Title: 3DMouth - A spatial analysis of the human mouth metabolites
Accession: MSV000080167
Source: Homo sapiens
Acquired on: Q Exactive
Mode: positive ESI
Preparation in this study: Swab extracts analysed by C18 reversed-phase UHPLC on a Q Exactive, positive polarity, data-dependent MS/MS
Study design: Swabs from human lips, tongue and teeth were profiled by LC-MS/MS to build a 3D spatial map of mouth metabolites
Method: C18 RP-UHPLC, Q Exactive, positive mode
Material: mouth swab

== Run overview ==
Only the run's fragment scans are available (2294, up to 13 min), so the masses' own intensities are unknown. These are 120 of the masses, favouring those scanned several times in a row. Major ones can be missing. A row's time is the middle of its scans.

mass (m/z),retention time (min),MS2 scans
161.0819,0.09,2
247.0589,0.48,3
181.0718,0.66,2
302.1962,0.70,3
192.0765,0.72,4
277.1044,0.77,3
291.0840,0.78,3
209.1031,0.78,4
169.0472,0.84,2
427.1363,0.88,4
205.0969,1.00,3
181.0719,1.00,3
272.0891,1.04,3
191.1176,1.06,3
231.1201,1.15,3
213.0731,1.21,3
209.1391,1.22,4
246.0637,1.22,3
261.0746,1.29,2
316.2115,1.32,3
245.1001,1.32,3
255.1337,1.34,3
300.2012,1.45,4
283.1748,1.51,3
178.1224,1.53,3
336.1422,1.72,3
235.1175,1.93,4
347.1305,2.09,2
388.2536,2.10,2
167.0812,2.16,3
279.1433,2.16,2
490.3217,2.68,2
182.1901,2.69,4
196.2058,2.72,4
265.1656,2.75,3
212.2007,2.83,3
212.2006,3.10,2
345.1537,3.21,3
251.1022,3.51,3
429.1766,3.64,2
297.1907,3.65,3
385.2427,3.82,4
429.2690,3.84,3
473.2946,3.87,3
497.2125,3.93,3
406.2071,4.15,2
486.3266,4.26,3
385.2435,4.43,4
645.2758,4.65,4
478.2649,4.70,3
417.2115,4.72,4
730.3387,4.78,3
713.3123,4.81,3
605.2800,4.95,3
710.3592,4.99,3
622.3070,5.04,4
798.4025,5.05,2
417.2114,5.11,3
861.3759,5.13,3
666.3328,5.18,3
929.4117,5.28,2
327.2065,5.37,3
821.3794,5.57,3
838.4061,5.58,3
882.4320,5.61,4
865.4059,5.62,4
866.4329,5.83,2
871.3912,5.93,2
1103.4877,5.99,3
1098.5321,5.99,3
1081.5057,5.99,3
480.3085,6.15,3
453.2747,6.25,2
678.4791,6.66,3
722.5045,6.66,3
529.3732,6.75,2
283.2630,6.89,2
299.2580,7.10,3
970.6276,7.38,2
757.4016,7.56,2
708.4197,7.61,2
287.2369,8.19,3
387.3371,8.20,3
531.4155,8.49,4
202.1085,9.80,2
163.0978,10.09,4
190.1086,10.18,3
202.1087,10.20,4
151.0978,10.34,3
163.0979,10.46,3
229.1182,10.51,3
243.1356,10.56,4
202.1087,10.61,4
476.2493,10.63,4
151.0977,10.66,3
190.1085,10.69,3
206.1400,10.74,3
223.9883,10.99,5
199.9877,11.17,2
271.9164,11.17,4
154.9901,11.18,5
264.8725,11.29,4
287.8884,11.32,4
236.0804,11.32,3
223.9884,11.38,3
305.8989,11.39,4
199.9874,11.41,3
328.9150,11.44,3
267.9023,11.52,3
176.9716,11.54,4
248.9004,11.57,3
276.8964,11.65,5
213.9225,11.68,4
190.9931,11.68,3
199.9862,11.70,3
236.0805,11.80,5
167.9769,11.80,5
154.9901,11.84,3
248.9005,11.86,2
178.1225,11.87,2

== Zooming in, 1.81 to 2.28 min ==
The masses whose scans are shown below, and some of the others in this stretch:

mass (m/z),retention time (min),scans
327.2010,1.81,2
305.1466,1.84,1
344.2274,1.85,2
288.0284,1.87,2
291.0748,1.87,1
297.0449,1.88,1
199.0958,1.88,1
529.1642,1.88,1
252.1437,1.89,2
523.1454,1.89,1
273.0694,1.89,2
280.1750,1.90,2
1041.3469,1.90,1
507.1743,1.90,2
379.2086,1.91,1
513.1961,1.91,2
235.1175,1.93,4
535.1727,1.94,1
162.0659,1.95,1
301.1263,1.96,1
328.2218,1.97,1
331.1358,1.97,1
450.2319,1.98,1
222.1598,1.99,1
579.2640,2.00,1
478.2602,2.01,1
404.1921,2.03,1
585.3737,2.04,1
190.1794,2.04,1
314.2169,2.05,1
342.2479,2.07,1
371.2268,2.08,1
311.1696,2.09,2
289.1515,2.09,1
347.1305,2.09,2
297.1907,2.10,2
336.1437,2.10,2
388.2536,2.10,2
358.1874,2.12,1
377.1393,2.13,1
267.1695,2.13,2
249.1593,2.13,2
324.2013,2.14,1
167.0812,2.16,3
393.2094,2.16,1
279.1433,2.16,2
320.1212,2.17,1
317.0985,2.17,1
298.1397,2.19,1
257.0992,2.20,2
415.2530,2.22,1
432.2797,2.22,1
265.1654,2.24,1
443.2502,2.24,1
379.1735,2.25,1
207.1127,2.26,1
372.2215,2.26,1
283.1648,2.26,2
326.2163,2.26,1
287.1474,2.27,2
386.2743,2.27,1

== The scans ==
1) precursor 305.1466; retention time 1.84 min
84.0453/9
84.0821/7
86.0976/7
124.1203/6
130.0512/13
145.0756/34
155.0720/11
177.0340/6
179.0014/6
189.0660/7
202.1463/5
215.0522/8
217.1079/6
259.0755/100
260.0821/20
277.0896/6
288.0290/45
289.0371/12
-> Low-mass fragments fit 84.0453 C4H6NO+. Formula: undetermined. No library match.

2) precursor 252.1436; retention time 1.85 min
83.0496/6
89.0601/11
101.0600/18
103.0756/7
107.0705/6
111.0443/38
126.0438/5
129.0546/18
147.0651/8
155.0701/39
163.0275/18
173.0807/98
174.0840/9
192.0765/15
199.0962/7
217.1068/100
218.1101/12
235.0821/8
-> [M+NH4]+ of C10H18O6; a weak lead is 6-[2-(2-hydroxyethoxy)ethoxy]-6-oxohexanoic acid, O=C(O)CCCCC(=O)OCCOCCO or something close to it.
Possible structures for C10H18O6 [M+NH4]+ (probability): 6-[2-(2-hydroxyethoxy)ethoxy]-6-oxohexanoic acid, O=C(O)CCCCC(=O)OCCOCCO (0.41) | bis(2-hydroxyethyl) hexanedioate, O=C(CCCCC(=O)OCCO)OCCO (0.22) | bis(2-hydroxyethyl) 3-methylpentanedioate, CC(CC(=O)OCCO)CC(=O)OCCO (0.04) | not listed (0.33)
Peaks: 217.1068 = C10H17O5+ (H2O + NH3 lost) | 199.0962 = C10H15O4+ (2 H2O + NH3 lost) | 173.0807 = C8H13O4+ | 147.0651 = C6H11O4+ (C4H11NO2 lost) | 129.0546 = C6H9O3+ | 111.0443 = C6H7O2+ | 107.0705 = C4H11O3+ (C6H11NO3 lost) | 103.0756 = C5H11O2+ (C5H11NO4 lost) | 101.0600 = C5H9O2+ (C5H13NO4 lost) | 89.0601 = C4H9O2+ (C6H13NO4 lost) | 83.0496 = C5H7O+

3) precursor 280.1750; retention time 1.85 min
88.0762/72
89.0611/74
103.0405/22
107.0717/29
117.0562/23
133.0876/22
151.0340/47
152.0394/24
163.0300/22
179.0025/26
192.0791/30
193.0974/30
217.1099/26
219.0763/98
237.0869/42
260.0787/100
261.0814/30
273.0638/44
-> Best ion formula, uncertain: C12H26NO6+. This scan alone may not settle the call. Some main peaks are unassigned, so the spectrum may be mixed.

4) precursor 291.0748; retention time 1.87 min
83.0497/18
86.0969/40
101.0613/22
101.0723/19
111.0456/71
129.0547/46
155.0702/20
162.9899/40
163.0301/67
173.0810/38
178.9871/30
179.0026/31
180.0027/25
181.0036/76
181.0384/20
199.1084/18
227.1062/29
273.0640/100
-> Losses from the precursor: H2O to 273.0640. Low-mass fragments fit 86.0969 C5H12N+, 83.0497 C5H7O+. Often a marker: 86.0969 (leucine or isoleucine immonium); isomers are possible. Formula: undetermined. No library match.

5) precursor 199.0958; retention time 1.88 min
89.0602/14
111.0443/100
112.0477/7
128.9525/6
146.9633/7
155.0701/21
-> Appears at about the same time as scan 2, and the two masses fit one molecule, C10H18O6, as [M+NH4]+ there and [M+H-2H2O]+ here. The ion is then C10H15O4+.
Peaks: 111.0443 = C6H7O2+ (C4H8O2 lost) | 89.0602 = C4H9O2+ (C6H6O2 lost)

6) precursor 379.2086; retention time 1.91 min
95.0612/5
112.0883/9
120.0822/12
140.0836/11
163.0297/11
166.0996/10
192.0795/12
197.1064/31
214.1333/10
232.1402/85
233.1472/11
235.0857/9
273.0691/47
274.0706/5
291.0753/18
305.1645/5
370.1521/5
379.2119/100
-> [M+H]+ of C17H26N6O4; a weak lead is Gly-Arg-Phe, NCC(=O)NC(CCCN=C(N)N)C(=O)NC(Cc1ccccc1)C(=O)O or something close to it. This scan alone may not settle the call.
Peaks: 379.2119 = precursor | 235.0857 = C12H13NO4+• | 232.1402 = C8H18N5O3+ (C9H9NO lost) | 214.1333 = C13H16N3+ (C4H11N3O4 lost) | 192.0795 = C11H12O3+• | 166.0996 = C10H14O2+• | 95.0612 = C5H7N2+

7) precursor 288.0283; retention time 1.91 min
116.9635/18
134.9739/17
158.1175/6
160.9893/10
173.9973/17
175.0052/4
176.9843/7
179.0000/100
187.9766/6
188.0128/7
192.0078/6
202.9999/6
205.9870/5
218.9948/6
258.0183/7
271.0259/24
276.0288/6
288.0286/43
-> Probably not a sample metabolite as such: iron adduct ion, FeC10H16O6+.

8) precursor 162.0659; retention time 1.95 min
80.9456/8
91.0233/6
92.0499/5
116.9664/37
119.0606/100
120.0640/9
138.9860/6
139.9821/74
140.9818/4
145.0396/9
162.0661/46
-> C8H8N3O+; most likely C8H7N3O as [M+H]+. No structure assigned.

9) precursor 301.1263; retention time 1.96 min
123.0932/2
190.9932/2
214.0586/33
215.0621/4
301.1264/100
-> C13H18N4NaO3+; most likely C13H18N4O3 as [M+Na]+. No structure assigned. Another ion of the same compound would help confirm this.
Peaks: 301.1264 = precursor | 214.0586 = C9H9N3NaO2+ (C4H9NO lost)

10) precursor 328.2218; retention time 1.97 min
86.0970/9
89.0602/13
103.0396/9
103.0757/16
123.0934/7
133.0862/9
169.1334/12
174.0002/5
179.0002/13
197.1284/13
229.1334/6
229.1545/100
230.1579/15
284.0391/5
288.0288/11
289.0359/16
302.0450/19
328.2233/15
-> C16H30N3O4+; most likely C16H29N3O4 as [M+H]+. No structure assigned.
Possible structures for C16H29N3O4 [M+H]+ (probability): CCC(C)C(NC(=O)C1CCCN1C(=O)C(N)C(C)C)C(=O)O (0.38) | Diprotin B, CC(C)CC(NC(=O)C1CCCN1C(=O)C(N)C(C)C)C(=O)O (0.23) | not listed (0.39)
Peaks: 328.2233 = precursor | 229.1545 = C11H21N2O3+ (C5H9NO lost) | 229.1334 = C14H17N2O+ | 197.1284 = C10H17N2O2+ (C6H13NO2 lost) | 169.1334 = C9H17N2O+ (C7H13NO3 lost) | 103.0757 = C5H11O2+ | 103.0396 = C4H7O3+ | 86.0970 = C5H12N+

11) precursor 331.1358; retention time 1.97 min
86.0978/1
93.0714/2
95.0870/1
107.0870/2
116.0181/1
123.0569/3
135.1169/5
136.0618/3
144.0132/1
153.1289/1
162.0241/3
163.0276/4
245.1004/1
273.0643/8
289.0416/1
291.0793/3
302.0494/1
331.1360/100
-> Low-mass fragments fit 135.1169 C10H15+. Formula: undetermined. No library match.

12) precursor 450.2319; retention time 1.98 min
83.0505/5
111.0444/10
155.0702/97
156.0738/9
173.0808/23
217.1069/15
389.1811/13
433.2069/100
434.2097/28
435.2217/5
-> Likely 1,4,7,14,17,20-hexaoxacyclohexacosane-8,13,21,26-tetrone, O=C1CCCCC(=O)OCCOCCOC(=O)CCCCC(=O)OCCOCCO1 (C20H32O10, [M+NH4]+).
Possible structures for C20H32O10 [M+NH4]+ (probability): 1,4,7,14,17,20-hexaoxacyclohexacosane-8,13,21,26-tetrone, O=C1CCCCC(=O)OCCOCCOC(=O)CCCCC(=O)OCCOCCO1 (0.74) | not listed (0.26)
Peaks: 433.2069 = C20H33O10+ (NH3 lost) | 389.1811 = C18H29O9+ (C2H7NO lost) | 217.1069 = C10H17O5+ | 173.0808 = C8H13O4+ | 111.0444 = C6H7O2+

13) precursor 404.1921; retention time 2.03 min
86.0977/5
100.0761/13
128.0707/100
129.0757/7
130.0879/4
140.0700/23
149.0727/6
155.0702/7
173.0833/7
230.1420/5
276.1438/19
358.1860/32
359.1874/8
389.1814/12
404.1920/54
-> Best ion formula, uncertain: C18H30NO9+.
Possible structures for C18H29NO9 [M+H]+ (probability): O=C(O)CCCCC(=O)OCCOCCOC(=O)CCN1CCCC1C(=O)O (in silico) (0.10) | not listed (0.90)
Peaks: 404.1920 = precursor | 358.1860 = C17H28NO7+ (CH2O2 lost) | 276.1438 = C12H22NO6+ (C6H8O3 lost) | 140.0700 = C7H10NO2+ | 128.0707 = C6H10NO2+ | 100.0761 = C5H10NO+

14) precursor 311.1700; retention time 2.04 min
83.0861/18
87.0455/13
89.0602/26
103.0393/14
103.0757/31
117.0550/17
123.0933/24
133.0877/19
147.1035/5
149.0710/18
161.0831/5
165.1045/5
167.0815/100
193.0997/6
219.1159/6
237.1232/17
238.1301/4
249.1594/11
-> Best ion formula, uncertain: C13H27O8+. Some main peaks are unassigned, so the spectrum may be mixed.

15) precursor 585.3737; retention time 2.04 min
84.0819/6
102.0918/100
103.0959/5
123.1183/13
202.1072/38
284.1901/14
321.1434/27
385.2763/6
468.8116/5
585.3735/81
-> Best ion formula, uncertain: C30H53N2O9+.
Possible structures for C30H52N2O9 [M+H]+ (probability): CC1(C)CC(OC(=O)CCC(=O)OC2CC(C)(C)N(CCOC(=O)CCC(=O)O)C(C)(C)C2)CC(C)(C)N1CCO (in silico) (0.10) | not listed (0.90)
Peaks: 585.3735 = precursor | 321.1434 = C16H21N2O5+ | 284.1901 = C18H24N2O+• | 202.1072 = C9H16NO4+ | 102.0918 = C5H12NO+ | 84.0819 = C5H10N+

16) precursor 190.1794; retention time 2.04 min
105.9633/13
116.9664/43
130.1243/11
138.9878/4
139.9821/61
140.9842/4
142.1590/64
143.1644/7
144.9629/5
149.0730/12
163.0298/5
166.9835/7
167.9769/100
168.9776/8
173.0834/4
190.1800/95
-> C10H24NO2+; most likely C10H23NO2 as [M+H]+. No structure assigned. Some main peaks are unassigned, so the spectrum may be mixed.

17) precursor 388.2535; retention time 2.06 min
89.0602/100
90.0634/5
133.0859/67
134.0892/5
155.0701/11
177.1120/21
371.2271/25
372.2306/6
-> Likely Octaethylene glycol, OCCOCCOCCOCCOCCOCCOCCOCCO (C16H34O9, [M+NH4]+).
Possible structures for C16H34O9 [M+NH4]+ (probability): Octaethylene glycol, OCCOCCOCCOCCOCCOCCOCCOCCO (0.89) | not listed (0.11)
Peaks: 371.2271 = C16H35O9+ (NH3 lost) | 177.1120 = C8H17O4+ from *CCOCCOCCOCCO | 89.0602 = C4H9O2+ from *CCOCCO

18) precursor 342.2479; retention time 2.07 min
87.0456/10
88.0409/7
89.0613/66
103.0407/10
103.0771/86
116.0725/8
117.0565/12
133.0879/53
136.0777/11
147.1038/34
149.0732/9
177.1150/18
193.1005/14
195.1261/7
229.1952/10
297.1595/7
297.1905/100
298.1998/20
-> Best ion formula, uncertain: C15H36NO7+. This scan alone may not settle the call.

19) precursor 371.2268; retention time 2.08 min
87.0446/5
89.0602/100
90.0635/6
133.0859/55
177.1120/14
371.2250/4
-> Appears at about the same time as scan 17, and together they fit one molecule, C16H34O9, as [M+NH4]+ there and [M+H]+ here. Octaethylene glycol, OCCOCCOCCOCCOCCOCCOCCOCCO; C16H34O9, [M+H]+. No standard was run.
Possible structures for C16H34O9 [M+H]+ (probability): Octaethylene glycol, OCCOCCOCCOCCOCCOCCOCCOCCO (0.92) | not listed (0.08)
Peaks: 371.2250 = precursor | 177.1120 = C8H17O4+ from *CCOCCOCCOCCO | 89.0602 = C4H9O2+ from *CCOCCO | 87.0446 = C4H7O2+

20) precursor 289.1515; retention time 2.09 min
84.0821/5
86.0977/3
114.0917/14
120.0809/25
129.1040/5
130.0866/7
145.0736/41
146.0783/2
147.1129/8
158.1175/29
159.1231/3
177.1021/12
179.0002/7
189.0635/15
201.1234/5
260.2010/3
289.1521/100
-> Best ion formula, uncertain: C14H22N2NaO3+. Another ion of the same compound would help confirm this.
Peaks: 289.1521 = precursor | 201.1234 = C9H17N2O3+ (C5H5Na lost) | 189.0635 = C8H10N2NaO2+ (C6H12O lost) | 177.1021 = C10H13N2O+ (C4H9NaO2 lost) | 158.1175 = C8H16NO2+ (C6H6NNaO lost) | 147.1129 = C6H15N2O2+ (C8H7NaO lost) | 145.0736 = C7H10N2Na+ (C7H12O3 lost) | 130.0866 = C6H12NO2+ (C8H10NNaO lost) | 120.0809 = C8H10N+ (C6H12NNaO3 lost) | 114.0917 = C6H12NO+ (C8H10NNaO2 lost)

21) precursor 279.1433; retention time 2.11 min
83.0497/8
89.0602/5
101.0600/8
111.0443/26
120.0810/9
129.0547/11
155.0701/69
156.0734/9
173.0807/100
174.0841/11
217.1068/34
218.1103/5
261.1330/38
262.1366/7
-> [M+H]+ of C12H22O7; a weak lead is O=C(CCCCC(=O)OCCOCCO)OCCO or something close to it.
Possible structures for C12H22O7 [M+H]+ (probability): O=C(CCCCC(=O)OCCOCCO)OCCO (0.27) | 6-[2-[2-(2-hydroxyethoxy)ethoxy]ethoxy]-6-oxohexanoic acid, O=C(O)CCCCC(=O)OCCOCCOCCO (0.03) | not listed (0.70)
Peaks: 261.1330 = C12H21O6+ (H2O lost) | 217.1068 = C10H17O5+ (C2H6O2 lost) | 173.0807 = C8H13O4+ (C4H10O3 lost) | 129.0547 = C6H9O3+ (C6H14O4 lost) | 111.0443 = C6H7O2+ | 101.0600 = C5H9O2+ (C7H14O5 lost) | 89.0602 = C4H9O2+ (C8H14O5 lost) | 83.0497 = C5H7O+ (C7H16O6 lost)

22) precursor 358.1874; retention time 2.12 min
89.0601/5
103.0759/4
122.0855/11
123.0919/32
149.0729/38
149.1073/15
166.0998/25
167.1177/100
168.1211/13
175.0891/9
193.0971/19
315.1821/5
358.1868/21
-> C18H24N5O3+; most likely C18H23N5O3 as [M+H]+. No structure assigned.
Peaks: 358.1868 = precursor | 315.1821 = C17H23N4O2+ (HNCO lost) | 193.0971 = C10H13N2O2+ (C8H11N3O lost) | 167.1177 = C9H15N2O+ (C9H9N3O2 lost) | 166.0998 = C10H14O2+• | 149.1073 = C9H13N2+ | 123.0919 = C7H11N2+ | 103.0759 = C5H11O2+

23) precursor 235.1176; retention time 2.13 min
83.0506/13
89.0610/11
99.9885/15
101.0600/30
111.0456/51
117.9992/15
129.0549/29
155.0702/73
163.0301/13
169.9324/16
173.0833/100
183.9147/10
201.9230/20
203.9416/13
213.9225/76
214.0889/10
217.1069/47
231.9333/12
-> This mass peaks at the same time as that of scan 2, and together they fit one molecule, C10H18O6, as [M+NH4]+ there and [M+H]+ here. The ion is then C10H19O6+.

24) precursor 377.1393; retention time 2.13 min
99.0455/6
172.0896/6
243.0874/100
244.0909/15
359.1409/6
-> Formula: undetermined. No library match.

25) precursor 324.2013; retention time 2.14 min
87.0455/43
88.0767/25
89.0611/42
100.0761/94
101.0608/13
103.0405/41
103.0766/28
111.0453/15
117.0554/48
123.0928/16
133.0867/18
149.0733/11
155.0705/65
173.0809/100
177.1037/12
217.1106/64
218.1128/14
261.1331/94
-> The ion is C14H30NO7+. This scan alone may not settle the call.
Peaks: 261.1331 = C12H21O6+ | 173.0809 = C8H13O4+ | 117.0554 = C5H9O3+ | 111.0453 = C6H7O2+ | 101.0608 = C5H9O2+

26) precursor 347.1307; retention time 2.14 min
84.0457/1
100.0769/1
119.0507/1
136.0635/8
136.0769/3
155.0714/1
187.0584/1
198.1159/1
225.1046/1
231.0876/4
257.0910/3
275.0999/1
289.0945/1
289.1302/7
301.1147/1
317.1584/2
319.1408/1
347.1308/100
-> The ion is C13H24NaO9+. Another ion of the same compound would help confirm this.

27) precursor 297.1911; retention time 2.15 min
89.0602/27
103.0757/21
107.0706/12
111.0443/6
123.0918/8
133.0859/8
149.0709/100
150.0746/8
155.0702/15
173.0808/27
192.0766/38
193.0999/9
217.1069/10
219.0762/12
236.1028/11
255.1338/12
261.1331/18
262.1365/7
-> The ion is C13H29O7+. This scan alone may not settle the call. Some main peaks are unassigned, so the spectrum may be mixed.

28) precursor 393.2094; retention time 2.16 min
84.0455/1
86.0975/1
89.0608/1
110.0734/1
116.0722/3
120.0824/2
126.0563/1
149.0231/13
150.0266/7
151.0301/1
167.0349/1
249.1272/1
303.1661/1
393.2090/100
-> Appears at about the same time as scan 17, and the two masses fit one molecule, C16H34O9, as [M+NH4]+ there and [M+Na]+ here. Without that clue: Low-mass fragments fit 89.0608 C4H9O2+, 86.0975 C5H12N+. Formula: undetermined. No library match.

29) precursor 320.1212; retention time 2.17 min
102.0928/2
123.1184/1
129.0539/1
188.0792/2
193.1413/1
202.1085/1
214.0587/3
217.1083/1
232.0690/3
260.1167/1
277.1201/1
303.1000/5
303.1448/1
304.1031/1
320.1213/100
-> C13H19N3NaO5+; most likely C13H19N3O5 as [M+Na]+. No structure assigned.

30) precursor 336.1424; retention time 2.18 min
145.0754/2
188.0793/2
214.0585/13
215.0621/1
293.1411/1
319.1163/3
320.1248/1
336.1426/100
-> C16H19N5NaO2+; most likely C16H19N5O2 as [M+Na]+. No structure assigned.
Peaks: 336.1426 = precursor | 319.1163 = C16H16N4NaO2+ (NH3 lost) | 214.0585 = C9H9N3NaO2+ (C7H10N2 lost) | 188.0793 = C8H11N3NaO+ (C8H8N2O lost) | 145.0754 = C9H9N2+ (C7H10N3NaO2 lost)

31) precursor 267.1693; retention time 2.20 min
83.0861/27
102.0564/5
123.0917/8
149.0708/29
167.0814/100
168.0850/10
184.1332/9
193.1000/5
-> Best ion formula, uncertain: C14H23N2O3+.
Peaks: 184.1332 = C10H18NO2+ (C4H5NO lost) | 167.0814 = C8H11N2O2+ (C6H12O lost) | 149.0708 = C8H9N2O+ (C6H14O2 lost) | 123.0917 = C7H11N2+ (C7H12O3 lost) | 83.0861 = C6H11+ (C8H12N2O3 lost)

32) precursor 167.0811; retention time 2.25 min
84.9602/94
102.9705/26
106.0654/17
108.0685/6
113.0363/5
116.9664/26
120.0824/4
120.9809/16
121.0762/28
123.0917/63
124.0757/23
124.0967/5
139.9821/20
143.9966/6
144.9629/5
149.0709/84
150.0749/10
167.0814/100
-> C8H11N2O2+; most likely C8H10N2O2 as [M+H]+. No structure assigned.
Peaks: 167.0814 = precursor | 149.0709 = C8H9N2O+ (H2O lost) | 124.0757 = C7H10NO+ (HNCO lost) | 123.0917 = C7H11N2+ (CO2 lost) | 121.0762 = C7H9N2+ (CH2O2 lost) | 106.0654 = C7H8N+ (CH3NO2 lost)

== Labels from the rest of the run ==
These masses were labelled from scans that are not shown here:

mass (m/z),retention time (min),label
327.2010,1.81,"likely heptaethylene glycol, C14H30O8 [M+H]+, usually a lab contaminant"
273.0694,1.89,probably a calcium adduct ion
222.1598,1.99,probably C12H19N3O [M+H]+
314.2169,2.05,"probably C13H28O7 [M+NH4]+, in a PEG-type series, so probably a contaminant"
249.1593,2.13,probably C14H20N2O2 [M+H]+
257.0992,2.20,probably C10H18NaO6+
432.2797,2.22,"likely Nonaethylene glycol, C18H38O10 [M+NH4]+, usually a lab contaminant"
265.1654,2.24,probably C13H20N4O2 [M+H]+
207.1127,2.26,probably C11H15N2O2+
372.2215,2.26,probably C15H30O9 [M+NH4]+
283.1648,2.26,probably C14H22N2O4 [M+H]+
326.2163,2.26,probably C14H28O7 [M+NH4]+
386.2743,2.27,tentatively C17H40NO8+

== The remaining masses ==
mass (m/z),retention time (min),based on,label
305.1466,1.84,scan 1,no label
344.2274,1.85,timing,"probably [M+NH4]+ of the molecule that gives 327.2010 (likely heptaethylene glycol), usually a lab contaminant"
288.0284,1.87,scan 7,probably an iron adduct ion
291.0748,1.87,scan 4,no label
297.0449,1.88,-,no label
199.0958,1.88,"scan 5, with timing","probably [M+H-2H2O]+ of the molecule that gives 252.1437 (C10H18O6), usually a lab contaminant"
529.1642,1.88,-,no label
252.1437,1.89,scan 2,"tentatively 6-[2-(2-hydroxyethoxy)ethoxy]-6-oxohexanoic acid or an isomer, C10H18O6 [M+NH4]+, usually a lab contaminant"
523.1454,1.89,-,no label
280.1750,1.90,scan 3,tentatively C12H26NO6+ (the spectrum may be mixed)
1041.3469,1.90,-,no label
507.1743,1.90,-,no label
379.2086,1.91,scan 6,"tentatively Gly-Arg-Phe or an isomer, C17H26N6O4 [M+H]+"
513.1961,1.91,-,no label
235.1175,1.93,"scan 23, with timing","probably [M+H]+ of the molecule that gives 252.1437 (C10H18O6), usually a lab contaminant"
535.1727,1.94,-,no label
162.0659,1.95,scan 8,probably C8H7N3O [M+H]+
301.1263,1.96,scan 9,probably C13H18N4O3 [M+Na]+
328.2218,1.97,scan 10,probably C16H29N3O4 [M+H]+
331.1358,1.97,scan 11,no label
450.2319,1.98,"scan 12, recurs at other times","likely 1,4,7,14,17,20-hexaoxacyclohexacosane-8,13,21,26-tetrone, C20H32O10 [M+NH4]+, usually a lab contaminant (perhaps background, or a peak's tail)"
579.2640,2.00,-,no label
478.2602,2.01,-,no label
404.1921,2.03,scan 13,tentatively C18H30NO9+
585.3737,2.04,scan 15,tentatively C30H53N2O9+
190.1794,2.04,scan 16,probably C10H23NO2 [M+H]+ (the spectrum may be mixed)
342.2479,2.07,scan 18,tentatively C15H36NO7+
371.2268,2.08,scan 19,"Octaethylene glycol, C16H34O9 [M+H]+, usually a lab contaminant"
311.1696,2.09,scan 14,tentatively C13H27O8+ (the spectrum may be mixed)
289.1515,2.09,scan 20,tentatively C14H22N2NaO3+
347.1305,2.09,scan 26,probably C13H24NaO9+
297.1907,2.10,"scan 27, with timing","probably [M+H]+ of the molecule that gives 314.2169 (C13H28O7), in a PEG-type series, so probably a contaminant"
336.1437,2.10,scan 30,probably C16H19N5O2 [M+Na]+
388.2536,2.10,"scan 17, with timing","probably [M+NH4]+ of the molecule that gives 371.2268 (Octaethylene glycol), usually a lab contaminant"
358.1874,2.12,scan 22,probably C18H23N5O3 [M+H]+
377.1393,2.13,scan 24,no label
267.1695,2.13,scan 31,tentatively C14H23N2O3+
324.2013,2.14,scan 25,probably C14H30NO7+
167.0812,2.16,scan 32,probably C8H10N2O2 [M+H]+
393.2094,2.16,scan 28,no label
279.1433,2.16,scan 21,"tentatively O=C(CCCCC(=O)OCCOCCO)OCCO or an isomer, C12H22O7 [M+H]+, usually a lab contaminant"
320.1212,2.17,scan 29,probably C13H19N3O5 [M+Na]+
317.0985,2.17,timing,"probably [M+K]+ of the molecule that gives 279.1433 (tentatively O=C(CCCCC(=O)OCCOCCO)OCCO or an isomer), usually a lab contaminant"
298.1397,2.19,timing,probably [M+H]+ of the molecule that gives 320.1212 (C13H19N3O5)
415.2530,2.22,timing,"probably [M+H]+ of the molecule that gives 432.2797 (likely Nonaethylene glycol), usually a lab contaminant"
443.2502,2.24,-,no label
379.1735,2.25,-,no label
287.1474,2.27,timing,probably [M+Na]+ of the molecule that gives 265.1654 (C13H20N4O2)

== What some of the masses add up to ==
- At 1.81 min, 2 masses probably come from one molecule, likely heptaethylene glycol (C14H30O8), usually a lab contaminant: 327.2010 [M+H]+ and 344.2274 [M+NH4]+.
- At 1.89 min, 3 masses probably come from one molecule, tentatively 6-[2-(2-hydroxyethoxy)ethoxy]-6-oxohexanoic acid or an isomer (C10H18O6), usually a lab contaminant: 252.1437 [M+NH4]+, 235.1175 [M+H]+ and 199.0958 [M+H-2H2O]+.
- At 2.05 min, 2 masses probably come from one molecule, C13H28O7, in a PEG-type series, so probably a contaminant: 314.2169 [M+NH4]+ and 297.1907 [M+H]+.
- At 2.08 min, 2 masses probably come from one molecule, Octaethylene glycol (C16H34O9), usually a lab contaminant: 371.2268 [M+H]+ and 388.2536 [M+NH4]+.
- At 2.16 min, 2 masses probably come from one molecule, tentatively O=C(CCCCC(=O)OCCOCCO)OCCO or an isomer (C12H22O7), usually a lab contaminant: 279.1433 [M+H]+ and 317.0985 [M+K]+.
- At 2.17 min, 2 masses probably come from one molecule, C13H19N3O5: 320.1212 [M+Na]+ and 298.1397 [M+H]+.
- At 2.22 min, 2 masses probably come from one molecule, likely Nonaethylene glycol (C18H38O10), usually a lab contaminant: 432.2797 [M+NH4]+ and 415.2530 [M+H]+.
- At 2.24 min, 2 masses probably come from one molecule, C13H20N4O2: 265.1654 [M+H]+ and 287.1474 [M+Na]+.